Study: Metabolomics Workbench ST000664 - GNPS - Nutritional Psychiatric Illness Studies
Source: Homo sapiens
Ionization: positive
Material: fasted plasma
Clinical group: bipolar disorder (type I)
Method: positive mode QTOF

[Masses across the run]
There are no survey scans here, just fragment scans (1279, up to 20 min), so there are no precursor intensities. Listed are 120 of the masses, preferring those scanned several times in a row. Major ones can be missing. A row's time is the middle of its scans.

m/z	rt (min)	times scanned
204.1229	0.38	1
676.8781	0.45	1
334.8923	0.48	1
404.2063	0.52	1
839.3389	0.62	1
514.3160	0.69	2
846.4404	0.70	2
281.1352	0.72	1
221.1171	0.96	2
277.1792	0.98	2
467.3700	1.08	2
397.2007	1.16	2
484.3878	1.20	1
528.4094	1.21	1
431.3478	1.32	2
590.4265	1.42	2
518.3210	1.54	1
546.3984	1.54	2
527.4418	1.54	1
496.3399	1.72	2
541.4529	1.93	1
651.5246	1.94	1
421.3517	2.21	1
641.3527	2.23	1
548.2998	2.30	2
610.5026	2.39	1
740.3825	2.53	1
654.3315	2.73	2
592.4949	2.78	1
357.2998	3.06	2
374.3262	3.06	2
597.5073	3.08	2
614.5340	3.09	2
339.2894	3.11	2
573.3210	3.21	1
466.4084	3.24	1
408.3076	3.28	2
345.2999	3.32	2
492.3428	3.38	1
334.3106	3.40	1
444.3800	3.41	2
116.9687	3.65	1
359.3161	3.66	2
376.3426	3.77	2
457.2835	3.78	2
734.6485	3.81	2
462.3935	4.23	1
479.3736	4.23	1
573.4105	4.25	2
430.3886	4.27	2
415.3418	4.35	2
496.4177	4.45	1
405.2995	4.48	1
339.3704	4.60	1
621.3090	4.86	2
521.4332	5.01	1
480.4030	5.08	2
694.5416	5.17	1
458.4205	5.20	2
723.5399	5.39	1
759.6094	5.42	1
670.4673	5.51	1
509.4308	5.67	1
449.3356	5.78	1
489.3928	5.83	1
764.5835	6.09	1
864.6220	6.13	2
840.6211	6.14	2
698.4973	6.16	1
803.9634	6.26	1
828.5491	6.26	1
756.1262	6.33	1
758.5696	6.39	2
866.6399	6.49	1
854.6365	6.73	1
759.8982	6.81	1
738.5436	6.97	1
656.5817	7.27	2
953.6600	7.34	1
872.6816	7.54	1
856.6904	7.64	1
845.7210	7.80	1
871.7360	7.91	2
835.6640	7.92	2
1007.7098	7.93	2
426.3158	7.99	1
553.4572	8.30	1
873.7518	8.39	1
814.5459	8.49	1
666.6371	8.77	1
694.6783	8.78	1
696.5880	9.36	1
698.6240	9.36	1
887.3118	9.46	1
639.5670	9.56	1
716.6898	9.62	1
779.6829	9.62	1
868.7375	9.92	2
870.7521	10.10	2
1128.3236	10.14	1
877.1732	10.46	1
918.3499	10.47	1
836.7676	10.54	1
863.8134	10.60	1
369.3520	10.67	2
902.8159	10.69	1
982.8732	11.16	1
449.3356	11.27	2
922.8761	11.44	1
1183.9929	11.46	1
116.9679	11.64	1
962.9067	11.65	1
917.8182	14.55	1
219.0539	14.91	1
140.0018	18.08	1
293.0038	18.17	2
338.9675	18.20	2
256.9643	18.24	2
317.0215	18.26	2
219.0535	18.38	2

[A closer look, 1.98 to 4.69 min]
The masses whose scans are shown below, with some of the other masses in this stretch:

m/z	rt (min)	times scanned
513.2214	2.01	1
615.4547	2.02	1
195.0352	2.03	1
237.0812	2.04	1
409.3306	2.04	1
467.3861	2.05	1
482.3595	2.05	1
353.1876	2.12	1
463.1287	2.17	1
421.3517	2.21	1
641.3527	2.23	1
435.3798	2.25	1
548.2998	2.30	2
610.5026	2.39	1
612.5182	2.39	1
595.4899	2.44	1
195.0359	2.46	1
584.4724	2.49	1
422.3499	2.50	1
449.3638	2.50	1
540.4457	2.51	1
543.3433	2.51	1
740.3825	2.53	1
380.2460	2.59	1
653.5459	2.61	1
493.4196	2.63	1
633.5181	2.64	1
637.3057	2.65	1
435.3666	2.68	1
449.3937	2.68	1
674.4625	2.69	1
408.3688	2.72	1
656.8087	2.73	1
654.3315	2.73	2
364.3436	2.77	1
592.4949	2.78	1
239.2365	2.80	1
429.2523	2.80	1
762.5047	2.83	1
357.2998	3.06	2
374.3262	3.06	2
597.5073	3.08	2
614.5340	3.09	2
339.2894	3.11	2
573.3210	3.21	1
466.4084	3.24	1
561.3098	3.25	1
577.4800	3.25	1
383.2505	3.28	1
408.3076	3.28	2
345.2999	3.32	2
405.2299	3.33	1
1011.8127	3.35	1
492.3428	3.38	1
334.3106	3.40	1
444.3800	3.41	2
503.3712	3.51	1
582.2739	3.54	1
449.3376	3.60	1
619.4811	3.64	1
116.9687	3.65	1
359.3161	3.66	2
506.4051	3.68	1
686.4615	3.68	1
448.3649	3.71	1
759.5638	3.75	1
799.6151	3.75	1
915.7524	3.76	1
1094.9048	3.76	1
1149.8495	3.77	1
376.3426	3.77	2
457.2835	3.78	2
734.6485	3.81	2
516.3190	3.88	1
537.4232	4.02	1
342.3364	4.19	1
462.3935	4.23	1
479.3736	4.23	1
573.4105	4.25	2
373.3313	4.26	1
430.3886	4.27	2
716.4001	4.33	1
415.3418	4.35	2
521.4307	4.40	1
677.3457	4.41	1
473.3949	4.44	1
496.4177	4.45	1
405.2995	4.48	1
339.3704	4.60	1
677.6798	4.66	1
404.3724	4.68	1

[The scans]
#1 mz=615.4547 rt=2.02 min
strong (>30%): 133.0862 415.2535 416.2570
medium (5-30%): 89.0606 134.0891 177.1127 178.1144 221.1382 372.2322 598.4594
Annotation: Tentative composition C36H64NaO6+. This ion alone may not settle the call. (p = 0.72)

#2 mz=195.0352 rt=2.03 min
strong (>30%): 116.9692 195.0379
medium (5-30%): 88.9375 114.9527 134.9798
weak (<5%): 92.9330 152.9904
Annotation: Likely inorganic or metal-containing ion. (p = 0.80)

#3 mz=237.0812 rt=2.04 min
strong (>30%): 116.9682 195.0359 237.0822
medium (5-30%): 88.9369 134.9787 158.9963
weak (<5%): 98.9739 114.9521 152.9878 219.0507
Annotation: Likely inorganic or metal-containing ion. (p = 0.93)

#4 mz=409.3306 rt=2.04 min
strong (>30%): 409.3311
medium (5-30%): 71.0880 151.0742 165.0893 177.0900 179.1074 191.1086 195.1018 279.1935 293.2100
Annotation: Tentative composition C25H45O4+. A better scan would help confirm this.

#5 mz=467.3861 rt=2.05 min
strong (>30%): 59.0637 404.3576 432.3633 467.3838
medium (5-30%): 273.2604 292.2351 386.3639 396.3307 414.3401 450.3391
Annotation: No confident match or formula.

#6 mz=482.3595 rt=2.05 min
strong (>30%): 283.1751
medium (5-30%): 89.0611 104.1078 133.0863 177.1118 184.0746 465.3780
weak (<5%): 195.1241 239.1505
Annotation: Tentative composition C24H53NO6P+.

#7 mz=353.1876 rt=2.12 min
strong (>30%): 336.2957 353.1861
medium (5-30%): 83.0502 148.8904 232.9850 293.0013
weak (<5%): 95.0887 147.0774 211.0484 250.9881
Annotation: By mass alone: 83.0502 C5H7O+.

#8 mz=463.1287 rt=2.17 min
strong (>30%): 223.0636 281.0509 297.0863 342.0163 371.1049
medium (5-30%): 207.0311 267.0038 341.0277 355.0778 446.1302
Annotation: Likely siloxane background ion. (p = 0.95)

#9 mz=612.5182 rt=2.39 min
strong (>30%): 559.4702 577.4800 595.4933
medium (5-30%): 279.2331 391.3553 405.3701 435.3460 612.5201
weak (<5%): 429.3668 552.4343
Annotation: Tentative composition C36H70NO6+. This ion alone may not settle the call. (p = 0.71)

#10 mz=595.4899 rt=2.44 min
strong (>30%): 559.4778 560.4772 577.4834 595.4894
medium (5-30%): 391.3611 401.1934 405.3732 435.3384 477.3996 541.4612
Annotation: Composition C36H67O6+; not identified further. A better scan would help confirm this.

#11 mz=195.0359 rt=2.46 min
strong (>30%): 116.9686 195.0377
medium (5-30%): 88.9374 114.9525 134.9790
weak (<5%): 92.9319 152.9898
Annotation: Likely inorganic or metal-containing ion. (p = 0.80)

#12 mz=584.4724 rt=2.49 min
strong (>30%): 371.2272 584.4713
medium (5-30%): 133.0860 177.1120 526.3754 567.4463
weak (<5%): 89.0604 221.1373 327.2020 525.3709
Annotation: Tentatively CCCCCCCCCCCCCCOCCOCCOCCOCCOCCOCCOCCOCCO or a related isomer (C30H62O9, [M+NH4]+). (p = 0.51). Class: Organooxygen compounds.
Ranked candidates for C30H62O9 [M+NH4]+:
- CCCCCCCCCCCCCCOCCOCCOCCOCCOCCOCCOCCOCCO (0.39)
- CCCCCCCCCCCCC(C)OCCOCCOCCOCCOCCOCCOCCOCCO (in silico) (0.05)
- not listed (0.56)

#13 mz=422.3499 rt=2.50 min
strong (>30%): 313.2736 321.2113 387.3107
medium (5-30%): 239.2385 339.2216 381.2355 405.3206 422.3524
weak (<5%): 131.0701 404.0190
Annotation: Tentatively [3-(2,3-dihydroxypropoxy)-2-hydroxypropyl] hexadecanoate, CCCCCCCCCCCCCCCC(=O)OCC(O)COCC(O)CO or a related isomer (C22H44O6, [M+NH4]+). (p = 0.62) Class: Glycerolipids.

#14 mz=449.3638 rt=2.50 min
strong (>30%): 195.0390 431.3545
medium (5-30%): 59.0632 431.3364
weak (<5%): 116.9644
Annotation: Tentative composition C28H49O4+. A better scan would help confirm this.

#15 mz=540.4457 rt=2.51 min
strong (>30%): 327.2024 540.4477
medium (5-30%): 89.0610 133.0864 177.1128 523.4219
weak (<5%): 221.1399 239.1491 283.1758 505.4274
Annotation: Likely formula C28H58O8 ([M+NH4]+, ion C28H62NO8+). (p = 0.87).
Ranked candidates for C28H58O8 [M+NH4]+:
- CCCCCCCCCCCCCCOCCOCCOCCOCCOCCOCCOCCO (0.26)
- CCCCCCCCCCCCC(C)OCCOCCOCCOCCOCCOCCOCCO (in silico) (0.06)
- not listed (0.68)

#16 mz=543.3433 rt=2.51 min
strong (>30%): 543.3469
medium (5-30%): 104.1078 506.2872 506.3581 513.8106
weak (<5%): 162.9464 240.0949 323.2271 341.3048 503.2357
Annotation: By mass alone: 104.1078 C5H14NO+.

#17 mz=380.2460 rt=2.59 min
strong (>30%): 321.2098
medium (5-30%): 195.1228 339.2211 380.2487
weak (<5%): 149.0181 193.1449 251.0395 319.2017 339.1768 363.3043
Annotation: Formula candidates: C18H38NO5S+ 0.41.

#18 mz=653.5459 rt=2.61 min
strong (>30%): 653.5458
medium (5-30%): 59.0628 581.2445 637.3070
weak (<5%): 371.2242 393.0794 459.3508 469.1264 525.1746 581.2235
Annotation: Tentative composition C38H73N2O6+. This ion alone may not settle the call.

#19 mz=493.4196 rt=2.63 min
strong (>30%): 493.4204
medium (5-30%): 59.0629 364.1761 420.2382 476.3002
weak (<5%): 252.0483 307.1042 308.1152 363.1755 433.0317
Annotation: Composition C26H57N2O6+; not identified further. This ion alone may not settle the call.

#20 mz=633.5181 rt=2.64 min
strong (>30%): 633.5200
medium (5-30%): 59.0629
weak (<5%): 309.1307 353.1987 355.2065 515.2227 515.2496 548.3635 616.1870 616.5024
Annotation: Tentative composition C38H69N2O5+. This ion alone may not settle the call.

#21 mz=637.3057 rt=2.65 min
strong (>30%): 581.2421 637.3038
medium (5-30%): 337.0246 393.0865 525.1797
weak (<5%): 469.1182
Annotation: Tentative composition C33H51O8P2+. This ion alone may not settle the call. (p = 0.76)

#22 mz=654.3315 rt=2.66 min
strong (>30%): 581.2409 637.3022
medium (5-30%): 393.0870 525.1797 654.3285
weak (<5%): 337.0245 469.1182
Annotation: Tentative composition C33H54NO8P2+.

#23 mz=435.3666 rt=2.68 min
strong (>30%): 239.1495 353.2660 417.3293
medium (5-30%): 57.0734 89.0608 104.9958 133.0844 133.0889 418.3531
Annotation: Tentative composition C24H51O6+. A better scan would help confirm this.

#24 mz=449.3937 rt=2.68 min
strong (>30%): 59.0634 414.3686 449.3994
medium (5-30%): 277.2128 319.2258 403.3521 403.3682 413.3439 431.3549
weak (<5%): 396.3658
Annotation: Composition C24H53N2O5+; not identified further. This ion alone may not settle the call.

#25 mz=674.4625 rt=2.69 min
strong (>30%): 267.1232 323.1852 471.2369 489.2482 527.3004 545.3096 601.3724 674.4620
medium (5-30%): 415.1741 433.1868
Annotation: Likely CC(C)(C)c1cc(CCC(=O)OCC(CO)(CO)COC(=O)CCc2cc(C(C)(C)C)c(O)c(C(C)(C)C)c2)cc(C(C)(C)C)c1O (C39H60O8, [M+NH4]+). (p = 0.71). Class: Benzene and substituted derivatives.
Ranked candidates for C39H60O8 [M+NH4]+:
- CC(C)(C)c1cc(CCC(=O)OCC(CO)(CO)COC(=O)CCc2cc(C(C)(C)C)c(O)c(C(C)(C)C)c2)cc(C(C)(C)C)c1O (0.71)
- not listed (0.29)

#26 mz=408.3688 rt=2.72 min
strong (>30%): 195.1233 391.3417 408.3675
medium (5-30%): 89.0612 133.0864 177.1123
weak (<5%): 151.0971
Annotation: Tentatively 2-[2-[2-(2-tetradecoxyethoxy)ethoxy]ethoxy]ethanol, CCCCCCCCCCCCCCOCCOCCOCCOCCO or a related isomer (C22H46O5, [M+NH4]+). (p = 0.51) Class: Organooxygen compounds.

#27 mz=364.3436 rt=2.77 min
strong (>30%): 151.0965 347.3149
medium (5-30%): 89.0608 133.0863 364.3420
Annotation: Tentatively 2-[2-(2-tetradecoxyethoxy)ethoxy]ethanol, CCCCCCCCCCCCCCOCCOCCOCCO or a related isomer (C20H42O4, [M+NH4]+). (p = 0.59) Class: Organooxygen compounds.

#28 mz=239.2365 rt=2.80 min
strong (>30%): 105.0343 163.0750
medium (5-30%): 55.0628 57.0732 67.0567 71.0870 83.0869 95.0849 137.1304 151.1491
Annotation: Likely formula C16H30O ([M+H]+, ion C16H31O+).

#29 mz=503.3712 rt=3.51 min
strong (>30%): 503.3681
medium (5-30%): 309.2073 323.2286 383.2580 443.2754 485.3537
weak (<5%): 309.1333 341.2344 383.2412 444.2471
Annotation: Tentative composition C29H52NaO5+. This ion alone may not settle the call.

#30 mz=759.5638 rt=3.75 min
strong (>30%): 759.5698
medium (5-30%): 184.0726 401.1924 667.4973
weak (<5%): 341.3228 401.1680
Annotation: Tentative composition C41H80N2O8P+. (p = 0.74)

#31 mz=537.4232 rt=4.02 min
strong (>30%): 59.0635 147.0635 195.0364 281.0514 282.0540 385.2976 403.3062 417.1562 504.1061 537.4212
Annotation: No confident match or formula.

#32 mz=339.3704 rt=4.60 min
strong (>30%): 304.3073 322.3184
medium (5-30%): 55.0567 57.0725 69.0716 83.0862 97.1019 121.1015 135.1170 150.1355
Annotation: By mass alone: 135.1170 C10H15+, 121.1015 C9H13+, 97.1019 C7H13+, 83.0862 C6H11+.

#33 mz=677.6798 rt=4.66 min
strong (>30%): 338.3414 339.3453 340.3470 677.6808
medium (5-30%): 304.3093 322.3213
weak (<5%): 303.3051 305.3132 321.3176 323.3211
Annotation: Tentative composition C44H87N2O2+. What was isolated is the M+2 isotope of that ion.

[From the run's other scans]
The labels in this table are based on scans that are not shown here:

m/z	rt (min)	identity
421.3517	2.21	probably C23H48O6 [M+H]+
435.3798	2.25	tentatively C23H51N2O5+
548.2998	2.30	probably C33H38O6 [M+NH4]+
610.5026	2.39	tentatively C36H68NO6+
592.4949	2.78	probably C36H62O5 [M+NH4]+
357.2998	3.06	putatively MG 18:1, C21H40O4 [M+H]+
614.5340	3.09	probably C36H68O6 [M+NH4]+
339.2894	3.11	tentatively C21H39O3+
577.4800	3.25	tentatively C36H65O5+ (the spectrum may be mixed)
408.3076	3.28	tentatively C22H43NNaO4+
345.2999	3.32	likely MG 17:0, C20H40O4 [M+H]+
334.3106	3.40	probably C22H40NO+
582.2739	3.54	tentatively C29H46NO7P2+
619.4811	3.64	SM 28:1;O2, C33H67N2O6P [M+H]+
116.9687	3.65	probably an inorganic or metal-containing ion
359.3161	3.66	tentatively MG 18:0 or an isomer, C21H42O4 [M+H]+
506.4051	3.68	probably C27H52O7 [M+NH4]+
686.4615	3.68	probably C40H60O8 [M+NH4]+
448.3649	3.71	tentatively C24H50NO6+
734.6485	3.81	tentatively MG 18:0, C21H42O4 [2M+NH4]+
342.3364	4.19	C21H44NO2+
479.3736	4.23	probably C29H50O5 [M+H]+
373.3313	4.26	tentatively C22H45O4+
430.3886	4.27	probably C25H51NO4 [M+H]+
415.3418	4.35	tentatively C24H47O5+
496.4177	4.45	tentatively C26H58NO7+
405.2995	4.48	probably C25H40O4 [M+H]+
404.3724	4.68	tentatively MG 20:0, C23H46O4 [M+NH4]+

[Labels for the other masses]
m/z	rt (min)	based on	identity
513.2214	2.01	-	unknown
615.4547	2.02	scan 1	tentatively C36H64NaO6+
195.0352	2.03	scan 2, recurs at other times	probably an inorganic or metal-containing ion (perhaps background, or a peak's tail)
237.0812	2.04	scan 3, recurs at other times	probably an inorganic or metal-containing ion (perhaps background, or a peak's tail)
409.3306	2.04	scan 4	tentatively C25H45O4+
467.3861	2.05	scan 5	unknown
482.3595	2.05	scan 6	tentatively C24H53NO6P+
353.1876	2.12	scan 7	unknown
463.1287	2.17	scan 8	probably a siloxane background ion
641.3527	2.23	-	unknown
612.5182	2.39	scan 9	tentatively C36H70NO6+
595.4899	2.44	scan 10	probably C36H67O6+
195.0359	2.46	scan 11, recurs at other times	probably an inorganic or metal-containing ion (perhaps background, or a peak's tail)
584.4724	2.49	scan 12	tentatively CCCCCCCCCCCCCCOCCOCCOCCOCCOCCOCCOCCOCCO or an isomer, C30H62O9 [M+NH4]+, usually a lab contaminant
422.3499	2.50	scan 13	tentatively [3-(2,3-dihydroxypropoxy)-2-hydroxypropyl] hexadecanoate or an isomer, C22H44O6 [M+NH4]+, usually a lab contaminant
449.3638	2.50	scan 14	tentatively C28H49O4+
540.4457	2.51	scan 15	probably C28H58O8 [M+NH4]+, in a PEG-type series, so probably a contaminant
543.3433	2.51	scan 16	unknown
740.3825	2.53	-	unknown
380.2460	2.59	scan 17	unknown
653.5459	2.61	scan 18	tentatively C38H73N2O6+
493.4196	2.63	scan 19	probably C26H57N2O6+
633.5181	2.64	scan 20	tentatively C38H69N2O5+
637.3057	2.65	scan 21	tentatively C33H51O8P2+
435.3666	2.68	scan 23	tentatively C24H51O6+
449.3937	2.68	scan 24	probably C24H53N2O5+
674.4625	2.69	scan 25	likely CC(C)(C)c1cc(CCC(=O)OCC(CO)(CO)COC(=O)CCc2cc(C(C)(C)C)c(O)c(C(C)(C)C)c2)cc(C(C)(C)C)c1O, C39H60O8 [M+NH4]+, usually a lab contaminant
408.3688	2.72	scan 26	tentatively 2-[2-[2-(2-tetradecoxyethoxy)ethoxy]ethoxy]ethanol or an isomer, C22H46O5 [M+NH4]+, usually a lab contaminant
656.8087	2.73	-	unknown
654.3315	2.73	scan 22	tentatively C33H54NO8P2+
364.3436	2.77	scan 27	tentatively 2-[2-(2-tetradecoxyethoxy)ethoxy]ethanol or an isomer, C20H42O4 [M+NH4]+, usually a lab contaminant
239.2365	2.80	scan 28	probably C16H30O [M+H]+
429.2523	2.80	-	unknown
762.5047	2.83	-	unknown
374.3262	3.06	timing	probably [M+NH4]+ of the molecule that gives 357.2998 (putatively MG 18:1)
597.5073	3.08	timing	probably [M+H]+ of the molecule that gives 614.5340 (C36H68O6)
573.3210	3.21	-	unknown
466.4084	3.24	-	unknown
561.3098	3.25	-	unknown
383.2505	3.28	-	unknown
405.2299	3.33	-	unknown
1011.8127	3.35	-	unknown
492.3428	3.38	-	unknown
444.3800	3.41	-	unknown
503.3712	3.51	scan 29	tentatively C29H52NaO5+
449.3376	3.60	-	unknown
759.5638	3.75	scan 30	tentatively C41H80N2O8P+
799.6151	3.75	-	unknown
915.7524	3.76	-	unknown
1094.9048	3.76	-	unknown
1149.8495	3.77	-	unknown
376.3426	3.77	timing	probably [M+NH4]+ of the molecule that gives 734.6485 (tentatively MG 18:0)
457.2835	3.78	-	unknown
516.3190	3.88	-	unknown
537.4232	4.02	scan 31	unknown
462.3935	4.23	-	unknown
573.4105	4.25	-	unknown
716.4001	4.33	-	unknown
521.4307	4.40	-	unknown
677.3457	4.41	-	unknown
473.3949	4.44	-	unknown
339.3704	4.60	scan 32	unknown
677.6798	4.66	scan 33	perhaps an isotope peak of C44H87N2O2+

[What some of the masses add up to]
- At 3.06 min, 2 masses probably come from one molecule, putatively MG 18:1 (C21H40O4): 357.2998 [M+H]+ and 374.3262 [M+NH4]+.
- At 3.09 min, 2 masses probably come from one molecule, C36H68O6: 614.5340 [M+NH4]+ and 597.5073 [M+H]+.
- At 3.81 min, 2 masses probably come from one molecule, tentatively MG 18:0 (C21H42O4): 734.6485 [2M+NH4]+ and 376.3426 [M+NH4]+.